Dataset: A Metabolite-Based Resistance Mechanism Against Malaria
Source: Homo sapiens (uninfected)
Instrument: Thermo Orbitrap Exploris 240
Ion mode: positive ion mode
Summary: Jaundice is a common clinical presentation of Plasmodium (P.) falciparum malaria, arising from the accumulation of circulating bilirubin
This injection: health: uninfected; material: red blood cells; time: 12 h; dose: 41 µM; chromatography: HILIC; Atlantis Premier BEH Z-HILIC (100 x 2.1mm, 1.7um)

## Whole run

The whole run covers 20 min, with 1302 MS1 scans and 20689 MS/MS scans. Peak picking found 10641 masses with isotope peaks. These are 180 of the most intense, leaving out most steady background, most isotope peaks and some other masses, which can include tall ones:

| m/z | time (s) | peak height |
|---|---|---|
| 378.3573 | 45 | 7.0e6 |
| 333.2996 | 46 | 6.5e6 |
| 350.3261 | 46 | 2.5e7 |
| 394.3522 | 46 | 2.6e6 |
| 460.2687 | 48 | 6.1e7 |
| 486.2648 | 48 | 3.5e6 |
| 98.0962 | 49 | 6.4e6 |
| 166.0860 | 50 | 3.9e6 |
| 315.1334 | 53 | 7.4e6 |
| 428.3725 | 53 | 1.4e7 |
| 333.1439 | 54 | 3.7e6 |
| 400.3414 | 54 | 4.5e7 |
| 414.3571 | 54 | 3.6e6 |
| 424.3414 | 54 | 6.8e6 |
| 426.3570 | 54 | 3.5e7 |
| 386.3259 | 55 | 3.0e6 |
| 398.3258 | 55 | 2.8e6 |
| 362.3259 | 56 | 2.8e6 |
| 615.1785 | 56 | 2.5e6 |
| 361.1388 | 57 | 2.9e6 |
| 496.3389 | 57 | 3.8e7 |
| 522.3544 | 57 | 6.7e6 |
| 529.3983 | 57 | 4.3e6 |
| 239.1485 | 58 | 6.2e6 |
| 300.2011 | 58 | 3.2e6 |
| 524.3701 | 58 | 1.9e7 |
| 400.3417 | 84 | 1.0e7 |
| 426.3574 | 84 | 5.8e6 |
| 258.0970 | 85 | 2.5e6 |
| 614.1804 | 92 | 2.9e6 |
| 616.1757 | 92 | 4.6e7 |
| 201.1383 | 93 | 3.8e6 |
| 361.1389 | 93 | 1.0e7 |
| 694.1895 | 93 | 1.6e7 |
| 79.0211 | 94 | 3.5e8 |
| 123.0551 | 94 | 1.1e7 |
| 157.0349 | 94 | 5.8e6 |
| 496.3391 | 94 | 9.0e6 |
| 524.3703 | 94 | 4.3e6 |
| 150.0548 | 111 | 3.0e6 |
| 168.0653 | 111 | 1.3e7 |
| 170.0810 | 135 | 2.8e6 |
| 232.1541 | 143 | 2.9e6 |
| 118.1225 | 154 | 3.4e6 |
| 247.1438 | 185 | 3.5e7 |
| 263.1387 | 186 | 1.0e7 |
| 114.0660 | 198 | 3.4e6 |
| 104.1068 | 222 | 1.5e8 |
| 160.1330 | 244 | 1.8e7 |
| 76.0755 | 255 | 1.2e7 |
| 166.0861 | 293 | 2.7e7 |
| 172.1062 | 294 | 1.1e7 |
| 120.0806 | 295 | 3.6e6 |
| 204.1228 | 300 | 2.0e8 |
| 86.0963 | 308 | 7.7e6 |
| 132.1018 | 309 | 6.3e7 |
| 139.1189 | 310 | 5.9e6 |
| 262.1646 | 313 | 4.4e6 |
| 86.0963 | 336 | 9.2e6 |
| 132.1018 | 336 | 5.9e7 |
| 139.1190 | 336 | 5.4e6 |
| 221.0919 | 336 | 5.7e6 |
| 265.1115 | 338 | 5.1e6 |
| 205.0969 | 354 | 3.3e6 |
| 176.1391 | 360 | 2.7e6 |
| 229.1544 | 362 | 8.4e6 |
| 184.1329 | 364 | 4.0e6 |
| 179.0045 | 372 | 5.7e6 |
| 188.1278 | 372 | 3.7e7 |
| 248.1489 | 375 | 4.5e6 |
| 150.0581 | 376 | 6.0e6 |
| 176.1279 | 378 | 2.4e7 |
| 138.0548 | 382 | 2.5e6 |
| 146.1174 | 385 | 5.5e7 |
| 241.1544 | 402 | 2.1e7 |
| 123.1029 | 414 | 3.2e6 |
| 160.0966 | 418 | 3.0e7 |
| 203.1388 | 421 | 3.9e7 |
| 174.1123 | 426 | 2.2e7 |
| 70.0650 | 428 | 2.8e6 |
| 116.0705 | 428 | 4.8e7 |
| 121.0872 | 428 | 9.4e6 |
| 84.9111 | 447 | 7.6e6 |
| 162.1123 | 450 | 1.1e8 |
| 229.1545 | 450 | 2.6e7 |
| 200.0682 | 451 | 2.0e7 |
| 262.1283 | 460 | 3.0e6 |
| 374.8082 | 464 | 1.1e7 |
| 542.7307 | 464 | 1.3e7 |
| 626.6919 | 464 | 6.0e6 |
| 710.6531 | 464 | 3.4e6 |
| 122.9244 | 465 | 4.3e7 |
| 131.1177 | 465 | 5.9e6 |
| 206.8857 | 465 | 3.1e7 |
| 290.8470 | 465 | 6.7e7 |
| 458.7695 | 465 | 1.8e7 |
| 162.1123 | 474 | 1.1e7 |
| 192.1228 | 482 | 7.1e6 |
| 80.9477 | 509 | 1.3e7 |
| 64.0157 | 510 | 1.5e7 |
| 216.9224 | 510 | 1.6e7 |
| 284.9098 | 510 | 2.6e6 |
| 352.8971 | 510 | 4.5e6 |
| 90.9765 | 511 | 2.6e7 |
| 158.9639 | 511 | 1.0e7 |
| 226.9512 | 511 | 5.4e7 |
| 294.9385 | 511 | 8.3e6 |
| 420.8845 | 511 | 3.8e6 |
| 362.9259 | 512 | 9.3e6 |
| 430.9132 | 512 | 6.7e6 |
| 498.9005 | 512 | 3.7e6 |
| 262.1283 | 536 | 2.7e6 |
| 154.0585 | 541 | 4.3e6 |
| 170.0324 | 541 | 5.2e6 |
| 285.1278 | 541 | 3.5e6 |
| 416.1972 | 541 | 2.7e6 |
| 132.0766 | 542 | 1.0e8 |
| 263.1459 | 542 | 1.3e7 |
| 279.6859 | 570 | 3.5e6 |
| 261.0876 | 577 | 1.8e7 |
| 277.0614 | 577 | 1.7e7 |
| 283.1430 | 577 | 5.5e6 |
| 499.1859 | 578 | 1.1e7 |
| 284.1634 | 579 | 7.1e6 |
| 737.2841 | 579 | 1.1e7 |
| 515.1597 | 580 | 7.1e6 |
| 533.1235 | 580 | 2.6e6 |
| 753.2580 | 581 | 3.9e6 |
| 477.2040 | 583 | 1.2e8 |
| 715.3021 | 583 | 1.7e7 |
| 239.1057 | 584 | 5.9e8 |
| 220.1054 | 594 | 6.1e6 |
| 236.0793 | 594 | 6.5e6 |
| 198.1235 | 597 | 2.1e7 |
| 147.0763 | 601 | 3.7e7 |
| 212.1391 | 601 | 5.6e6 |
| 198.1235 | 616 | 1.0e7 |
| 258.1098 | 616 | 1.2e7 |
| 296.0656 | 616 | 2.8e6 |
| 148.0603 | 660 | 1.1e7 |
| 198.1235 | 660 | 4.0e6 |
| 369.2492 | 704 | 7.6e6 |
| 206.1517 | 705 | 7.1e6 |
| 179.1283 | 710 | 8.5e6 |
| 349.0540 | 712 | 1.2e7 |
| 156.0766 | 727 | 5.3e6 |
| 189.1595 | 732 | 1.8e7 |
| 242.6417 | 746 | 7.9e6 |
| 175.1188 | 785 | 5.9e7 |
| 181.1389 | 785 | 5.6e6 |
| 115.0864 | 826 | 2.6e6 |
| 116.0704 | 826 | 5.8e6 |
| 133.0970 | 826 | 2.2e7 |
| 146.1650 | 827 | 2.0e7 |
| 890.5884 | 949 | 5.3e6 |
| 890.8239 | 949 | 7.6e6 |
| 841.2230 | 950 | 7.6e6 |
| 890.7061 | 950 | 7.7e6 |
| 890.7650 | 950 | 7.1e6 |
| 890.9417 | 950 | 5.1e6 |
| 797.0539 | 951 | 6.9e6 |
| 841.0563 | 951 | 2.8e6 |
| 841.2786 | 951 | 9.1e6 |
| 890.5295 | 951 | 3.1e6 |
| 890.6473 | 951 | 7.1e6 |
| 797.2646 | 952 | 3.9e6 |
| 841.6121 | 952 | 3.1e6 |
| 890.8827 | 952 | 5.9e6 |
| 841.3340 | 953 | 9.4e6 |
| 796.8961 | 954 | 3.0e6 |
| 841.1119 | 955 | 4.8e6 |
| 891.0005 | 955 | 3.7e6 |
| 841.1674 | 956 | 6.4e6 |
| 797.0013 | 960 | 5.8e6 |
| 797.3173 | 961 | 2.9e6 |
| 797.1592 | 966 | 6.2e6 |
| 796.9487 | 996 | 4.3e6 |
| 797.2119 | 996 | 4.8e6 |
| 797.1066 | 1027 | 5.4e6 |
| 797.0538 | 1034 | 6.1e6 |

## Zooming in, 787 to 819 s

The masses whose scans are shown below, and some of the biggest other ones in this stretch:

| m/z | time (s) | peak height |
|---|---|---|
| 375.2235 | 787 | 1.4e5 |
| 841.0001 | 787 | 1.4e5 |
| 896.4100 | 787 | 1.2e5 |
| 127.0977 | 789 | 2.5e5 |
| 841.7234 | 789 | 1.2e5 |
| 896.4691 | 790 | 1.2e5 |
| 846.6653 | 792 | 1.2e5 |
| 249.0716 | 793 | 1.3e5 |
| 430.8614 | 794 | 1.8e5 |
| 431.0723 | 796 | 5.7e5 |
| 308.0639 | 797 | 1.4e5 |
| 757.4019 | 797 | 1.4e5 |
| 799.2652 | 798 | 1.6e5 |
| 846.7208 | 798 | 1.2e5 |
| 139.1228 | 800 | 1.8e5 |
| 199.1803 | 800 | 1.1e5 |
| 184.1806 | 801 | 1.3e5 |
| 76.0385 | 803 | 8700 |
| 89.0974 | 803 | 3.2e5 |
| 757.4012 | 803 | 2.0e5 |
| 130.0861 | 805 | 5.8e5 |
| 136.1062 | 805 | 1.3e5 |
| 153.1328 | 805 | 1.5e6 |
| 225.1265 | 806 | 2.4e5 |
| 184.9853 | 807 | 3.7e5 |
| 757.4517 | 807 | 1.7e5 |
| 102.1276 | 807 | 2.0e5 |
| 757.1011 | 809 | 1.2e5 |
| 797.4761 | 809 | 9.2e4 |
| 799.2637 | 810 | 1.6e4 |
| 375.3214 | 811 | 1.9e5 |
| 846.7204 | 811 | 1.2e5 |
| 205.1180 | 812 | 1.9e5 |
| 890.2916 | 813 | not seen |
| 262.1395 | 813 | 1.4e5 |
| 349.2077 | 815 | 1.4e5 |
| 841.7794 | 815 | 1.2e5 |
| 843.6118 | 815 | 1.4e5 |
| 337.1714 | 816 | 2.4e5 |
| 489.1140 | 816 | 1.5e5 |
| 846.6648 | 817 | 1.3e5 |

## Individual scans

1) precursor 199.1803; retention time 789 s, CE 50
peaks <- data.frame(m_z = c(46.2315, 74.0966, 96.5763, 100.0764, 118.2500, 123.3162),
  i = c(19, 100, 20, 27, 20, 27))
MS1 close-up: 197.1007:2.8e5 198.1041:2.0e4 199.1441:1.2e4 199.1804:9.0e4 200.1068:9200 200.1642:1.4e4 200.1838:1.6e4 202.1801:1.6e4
Likely formula C11H22N2O ([M+H]+, ion C11H23N2O+). (p = 0.89). Class: Organic carbonic acids and derivatives.
Assigned peaks: 74.0966 C4H12N+; 100.0764 C5H10NO+ (loss of C6H13N)
Ranked candidates for C11H22N2O [M+H]+: 3-cyclohexyl-1,1-diethylurea, CCN(CC)C(=O)NC1CCCCC1 0.22; other 0.78

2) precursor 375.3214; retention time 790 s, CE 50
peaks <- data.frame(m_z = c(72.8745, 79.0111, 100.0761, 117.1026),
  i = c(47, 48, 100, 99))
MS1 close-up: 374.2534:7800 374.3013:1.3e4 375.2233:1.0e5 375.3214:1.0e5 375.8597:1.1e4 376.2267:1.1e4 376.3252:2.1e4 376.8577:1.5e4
Best ion formula, uncertain: C20H43N2O4+. (p = 0.89) The spectrum may be mixed.
Assigned peaks: 100.0761 C5H10NO+; 117.1026 C5H13N2O+

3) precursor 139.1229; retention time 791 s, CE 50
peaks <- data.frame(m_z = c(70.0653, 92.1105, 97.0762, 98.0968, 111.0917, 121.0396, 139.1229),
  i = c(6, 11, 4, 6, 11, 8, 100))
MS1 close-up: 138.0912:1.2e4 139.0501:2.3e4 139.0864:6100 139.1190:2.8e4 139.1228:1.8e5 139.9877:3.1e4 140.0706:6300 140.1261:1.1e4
The ion is C8H15N2+. (p = 0.99).
Assigned peaks: 70.0653 C4H8N+ (loss of C4H7N); 97.0762 C5H9N2+ (loss of C3H6); 98.0968 C6H12N+ (loss of C2H3N); 111.0917 C6H11N2+ (loss of C2H4); 139.1229 C8H15N2+ precursor

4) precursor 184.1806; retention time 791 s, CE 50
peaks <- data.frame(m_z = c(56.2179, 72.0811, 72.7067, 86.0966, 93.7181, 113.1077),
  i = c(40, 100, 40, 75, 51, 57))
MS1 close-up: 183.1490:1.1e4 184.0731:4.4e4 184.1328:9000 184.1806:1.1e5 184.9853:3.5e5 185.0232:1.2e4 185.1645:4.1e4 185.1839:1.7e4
The ion is C10H22N3+. (p = 0.99).
Assigned peaks: 72.0811 C4H10N+; 86.0966 C5H12N+ (loss of C5H10N2); 113.1077 C6H13N2+ (loss of C4H9N)

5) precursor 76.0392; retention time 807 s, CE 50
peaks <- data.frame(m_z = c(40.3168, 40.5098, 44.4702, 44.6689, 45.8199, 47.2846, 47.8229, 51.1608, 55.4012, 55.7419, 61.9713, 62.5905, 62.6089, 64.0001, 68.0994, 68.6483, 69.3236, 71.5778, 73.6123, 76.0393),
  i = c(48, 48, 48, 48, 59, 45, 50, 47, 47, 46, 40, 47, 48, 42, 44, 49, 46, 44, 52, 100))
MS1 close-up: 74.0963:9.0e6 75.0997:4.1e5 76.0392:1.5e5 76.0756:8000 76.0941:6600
Best ion formula, uncertain: C2H6NO2+. Much of the strong signal is not assigned to this ion.

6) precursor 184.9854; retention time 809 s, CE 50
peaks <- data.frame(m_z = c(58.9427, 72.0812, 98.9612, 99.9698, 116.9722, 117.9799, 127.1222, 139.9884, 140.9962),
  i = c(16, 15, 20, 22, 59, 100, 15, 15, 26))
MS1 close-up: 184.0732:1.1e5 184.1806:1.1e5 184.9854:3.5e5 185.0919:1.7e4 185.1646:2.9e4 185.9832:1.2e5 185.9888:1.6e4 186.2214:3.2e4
Reads as inorganic or metal-containing ion. (p = 0.80)

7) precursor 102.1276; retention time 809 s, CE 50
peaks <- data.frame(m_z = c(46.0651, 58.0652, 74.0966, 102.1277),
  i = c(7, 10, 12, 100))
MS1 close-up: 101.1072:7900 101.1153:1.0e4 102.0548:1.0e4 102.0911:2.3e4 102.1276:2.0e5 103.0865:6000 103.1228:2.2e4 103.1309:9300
Likely Triethylamine, CCN(CC)CC (C6H15N, [M+H]+). (p = 0.71). Class: Organonitrogen compounds.
Assigned peaks: 46.0651 C2H8N+ (loss of C4H8); 58.0652 C3H8N+ (loss of C3H8); 74.0966 C4H12N+ (loss of C2H4); 102.1277 C6H16N+ precursor
Ranked candidates for C6H15N [M+H]+: Triethylamine, CCN(CC)CC 0.71; other 0.29

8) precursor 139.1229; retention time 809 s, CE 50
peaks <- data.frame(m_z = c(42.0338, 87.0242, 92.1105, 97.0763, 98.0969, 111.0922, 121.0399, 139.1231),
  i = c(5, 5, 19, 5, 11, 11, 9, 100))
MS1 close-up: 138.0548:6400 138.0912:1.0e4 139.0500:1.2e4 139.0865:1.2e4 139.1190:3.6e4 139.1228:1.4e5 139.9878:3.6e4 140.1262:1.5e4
The ion is C8H15N2+.

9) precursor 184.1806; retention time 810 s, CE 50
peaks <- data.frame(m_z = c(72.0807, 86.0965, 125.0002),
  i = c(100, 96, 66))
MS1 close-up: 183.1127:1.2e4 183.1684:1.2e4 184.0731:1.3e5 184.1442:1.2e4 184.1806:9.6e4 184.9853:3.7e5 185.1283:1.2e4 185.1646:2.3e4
Likely formula C10H21N3 ([M+H]+, ion C10H22N3+). (p = 0.88) The spectrum may be mixed.
Assigned peaks: 72.0807 C4H10N+; 86.0965 C5H12N+ (loss of C5H10N2)

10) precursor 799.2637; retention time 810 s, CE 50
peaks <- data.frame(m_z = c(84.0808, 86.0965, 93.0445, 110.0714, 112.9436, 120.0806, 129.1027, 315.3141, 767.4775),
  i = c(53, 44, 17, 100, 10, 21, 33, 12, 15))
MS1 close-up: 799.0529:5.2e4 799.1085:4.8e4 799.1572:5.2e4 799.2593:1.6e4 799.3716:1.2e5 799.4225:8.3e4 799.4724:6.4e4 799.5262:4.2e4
Fragments with one fitting formula: 129.1027 C6H13N2O+, 120.0806 C8H10N+, 110.0714 C5H8N3+, 93.0445 C5H5N2+, 86.0965 C5H12N+, 84.0808 C5H10N+. Commonly read as 120.0806 (phenylalanine immonium), 110.0714 (histidine immonium), 86.0965 (leucine or isoleucine immonium), though other structures fit. No confident formula. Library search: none. The spectrum may be mixed.

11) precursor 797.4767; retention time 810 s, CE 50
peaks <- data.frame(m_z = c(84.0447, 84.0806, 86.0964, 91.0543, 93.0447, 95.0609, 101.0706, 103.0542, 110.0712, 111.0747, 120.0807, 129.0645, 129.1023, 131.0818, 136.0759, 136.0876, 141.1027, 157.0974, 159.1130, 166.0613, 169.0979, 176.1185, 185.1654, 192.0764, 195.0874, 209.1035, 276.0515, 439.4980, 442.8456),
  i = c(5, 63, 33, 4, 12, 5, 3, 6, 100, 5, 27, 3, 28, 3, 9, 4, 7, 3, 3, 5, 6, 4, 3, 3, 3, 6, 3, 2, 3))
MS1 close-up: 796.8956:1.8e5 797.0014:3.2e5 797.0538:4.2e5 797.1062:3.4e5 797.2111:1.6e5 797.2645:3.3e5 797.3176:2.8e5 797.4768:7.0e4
Fragments with one fitting formula: 136.0759 C8H10NO+, 129.1023 C6H13N2O+, 120.0807 C8H10N+, 110.0712 C5H8N3+, 103.0542 C8H7+, 93.0447 C5H5N2+, 86.0964 C5H12N+, 84.0806 C5H10N+, 84.0447 C4H6NO+. Commonly read as 120.0807 (phenylalanine immonium), 110.0712 (histidine immonium), 86.0964 (leucine or isoleucine immonium), though other structures fit. No confident formula. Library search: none. The spectrum may be mixed.

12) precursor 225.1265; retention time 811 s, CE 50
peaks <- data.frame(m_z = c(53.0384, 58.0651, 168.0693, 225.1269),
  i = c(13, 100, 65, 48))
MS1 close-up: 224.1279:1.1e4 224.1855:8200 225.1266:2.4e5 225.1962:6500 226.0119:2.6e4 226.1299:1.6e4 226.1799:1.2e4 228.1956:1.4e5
Likely formula C8H20N2O3S ([M+H]+, ion C8H21N2O3S+). (p = 0.78).
Assigned peaks: 53.0384 C4H5+; 58.0651 C3H8N+; 168.0693 C5H14NO3S+ (loss of C3H7N); 225.1269 C8H21N2O3S+ precursor

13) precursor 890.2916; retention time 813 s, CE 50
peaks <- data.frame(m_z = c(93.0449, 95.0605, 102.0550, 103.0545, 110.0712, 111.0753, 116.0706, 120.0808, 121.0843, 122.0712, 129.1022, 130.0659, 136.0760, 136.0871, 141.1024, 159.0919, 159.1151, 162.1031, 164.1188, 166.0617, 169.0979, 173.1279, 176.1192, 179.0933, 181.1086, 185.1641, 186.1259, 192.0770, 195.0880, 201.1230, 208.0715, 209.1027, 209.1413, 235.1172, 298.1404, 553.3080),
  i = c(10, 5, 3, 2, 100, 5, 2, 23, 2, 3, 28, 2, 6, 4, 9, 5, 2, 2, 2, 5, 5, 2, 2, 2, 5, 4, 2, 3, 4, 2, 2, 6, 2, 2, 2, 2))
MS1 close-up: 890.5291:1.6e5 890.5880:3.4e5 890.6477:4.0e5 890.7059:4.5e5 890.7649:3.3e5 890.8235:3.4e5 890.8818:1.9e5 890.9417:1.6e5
Fragments with one fitting formula: 141.1024 C7H13N2O+, 136.0760 C8H10NO+, 129.1022 C6H13N2O+, 120.0808 C8H10N+, 110.0712 C5H8N3+, 95.0605 C5H7N2+, 93.0449 C5H5N2+. Commonly read as 120.0808 (phenylalanine immonium), 110.0712 (histidine immonium), though other structures fit. No confident formula. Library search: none.

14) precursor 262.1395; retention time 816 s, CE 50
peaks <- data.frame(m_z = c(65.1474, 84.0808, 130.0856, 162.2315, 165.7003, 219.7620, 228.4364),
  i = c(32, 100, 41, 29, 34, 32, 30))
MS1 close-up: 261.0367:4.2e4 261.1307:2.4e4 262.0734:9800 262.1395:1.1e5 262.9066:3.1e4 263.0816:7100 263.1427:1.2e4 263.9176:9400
Best ion formula, uncertain: C10H20N3O5+. Much of the strong signal is not assigned to this ion.

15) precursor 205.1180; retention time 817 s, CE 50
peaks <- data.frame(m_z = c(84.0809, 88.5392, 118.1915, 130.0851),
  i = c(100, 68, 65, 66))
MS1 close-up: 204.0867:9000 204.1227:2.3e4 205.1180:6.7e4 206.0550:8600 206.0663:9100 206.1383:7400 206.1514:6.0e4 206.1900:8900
The ion is C8H17N2O4+.

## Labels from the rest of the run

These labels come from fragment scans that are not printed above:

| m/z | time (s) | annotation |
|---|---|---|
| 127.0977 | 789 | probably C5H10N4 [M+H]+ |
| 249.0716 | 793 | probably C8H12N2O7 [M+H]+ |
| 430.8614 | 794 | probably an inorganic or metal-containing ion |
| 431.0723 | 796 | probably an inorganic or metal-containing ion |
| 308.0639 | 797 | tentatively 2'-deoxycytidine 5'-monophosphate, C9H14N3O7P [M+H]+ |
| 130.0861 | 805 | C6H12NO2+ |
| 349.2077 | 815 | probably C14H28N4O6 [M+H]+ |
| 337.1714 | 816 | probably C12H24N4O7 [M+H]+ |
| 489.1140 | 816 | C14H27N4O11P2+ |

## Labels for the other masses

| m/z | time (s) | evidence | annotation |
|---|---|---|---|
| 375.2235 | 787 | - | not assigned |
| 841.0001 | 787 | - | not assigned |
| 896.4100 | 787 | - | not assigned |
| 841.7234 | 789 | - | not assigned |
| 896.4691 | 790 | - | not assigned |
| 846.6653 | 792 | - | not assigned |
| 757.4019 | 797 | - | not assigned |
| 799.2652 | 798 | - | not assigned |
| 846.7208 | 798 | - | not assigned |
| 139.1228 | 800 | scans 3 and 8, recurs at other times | C8H15N2+ (perhaps background, or a peak's tail) |
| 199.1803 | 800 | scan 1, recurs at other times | probably C11H22N2O [M+H]+ (perhaps background, or a peak's tail) |
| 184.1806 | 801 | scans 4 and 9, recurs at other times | probably C10H21N3 [M+H]+ (the spectrum may be mixed) (perhaps background, or a peak's tail) |
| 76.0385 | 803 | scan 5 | tentatively C2H6NO2+ (the spectrum may be mixed) |
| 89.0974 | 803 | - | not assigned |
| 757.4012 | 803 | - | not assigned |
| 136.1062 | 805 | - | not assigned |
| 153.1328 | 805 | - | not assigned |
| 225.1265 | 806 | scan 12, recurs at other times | probably C8H20N2O3S [M+H]+ (perhaps background, or a peak's tail) |
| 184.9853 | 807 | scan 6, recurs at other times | probably an inorganic or metal-containing ion (perhaps background, or a peak's tail) |
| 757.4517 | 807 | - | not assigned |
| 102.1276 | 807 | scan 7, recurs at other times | likely Triethylamine, C6H15N [M+H]+, usually a lab contaminant (perhaps background, or a peak's tail) |
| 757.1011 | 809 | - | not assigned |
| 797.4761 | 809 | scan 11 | not assigned |
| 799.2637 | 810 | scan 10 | not assigned |
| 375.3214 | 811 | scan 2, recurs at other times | tentatively C20H43N2O4+ (the spectrum may be mixed) (perhaps background, or a peak's tail) |
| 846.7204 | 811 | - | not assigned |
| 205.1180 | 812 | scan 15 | probably C8H17N2O4+ |
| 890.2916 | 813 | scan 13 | not assigned |
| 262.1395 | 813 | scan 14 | tentatively C10H20N3O5+ (the spectrum may be mixed) |
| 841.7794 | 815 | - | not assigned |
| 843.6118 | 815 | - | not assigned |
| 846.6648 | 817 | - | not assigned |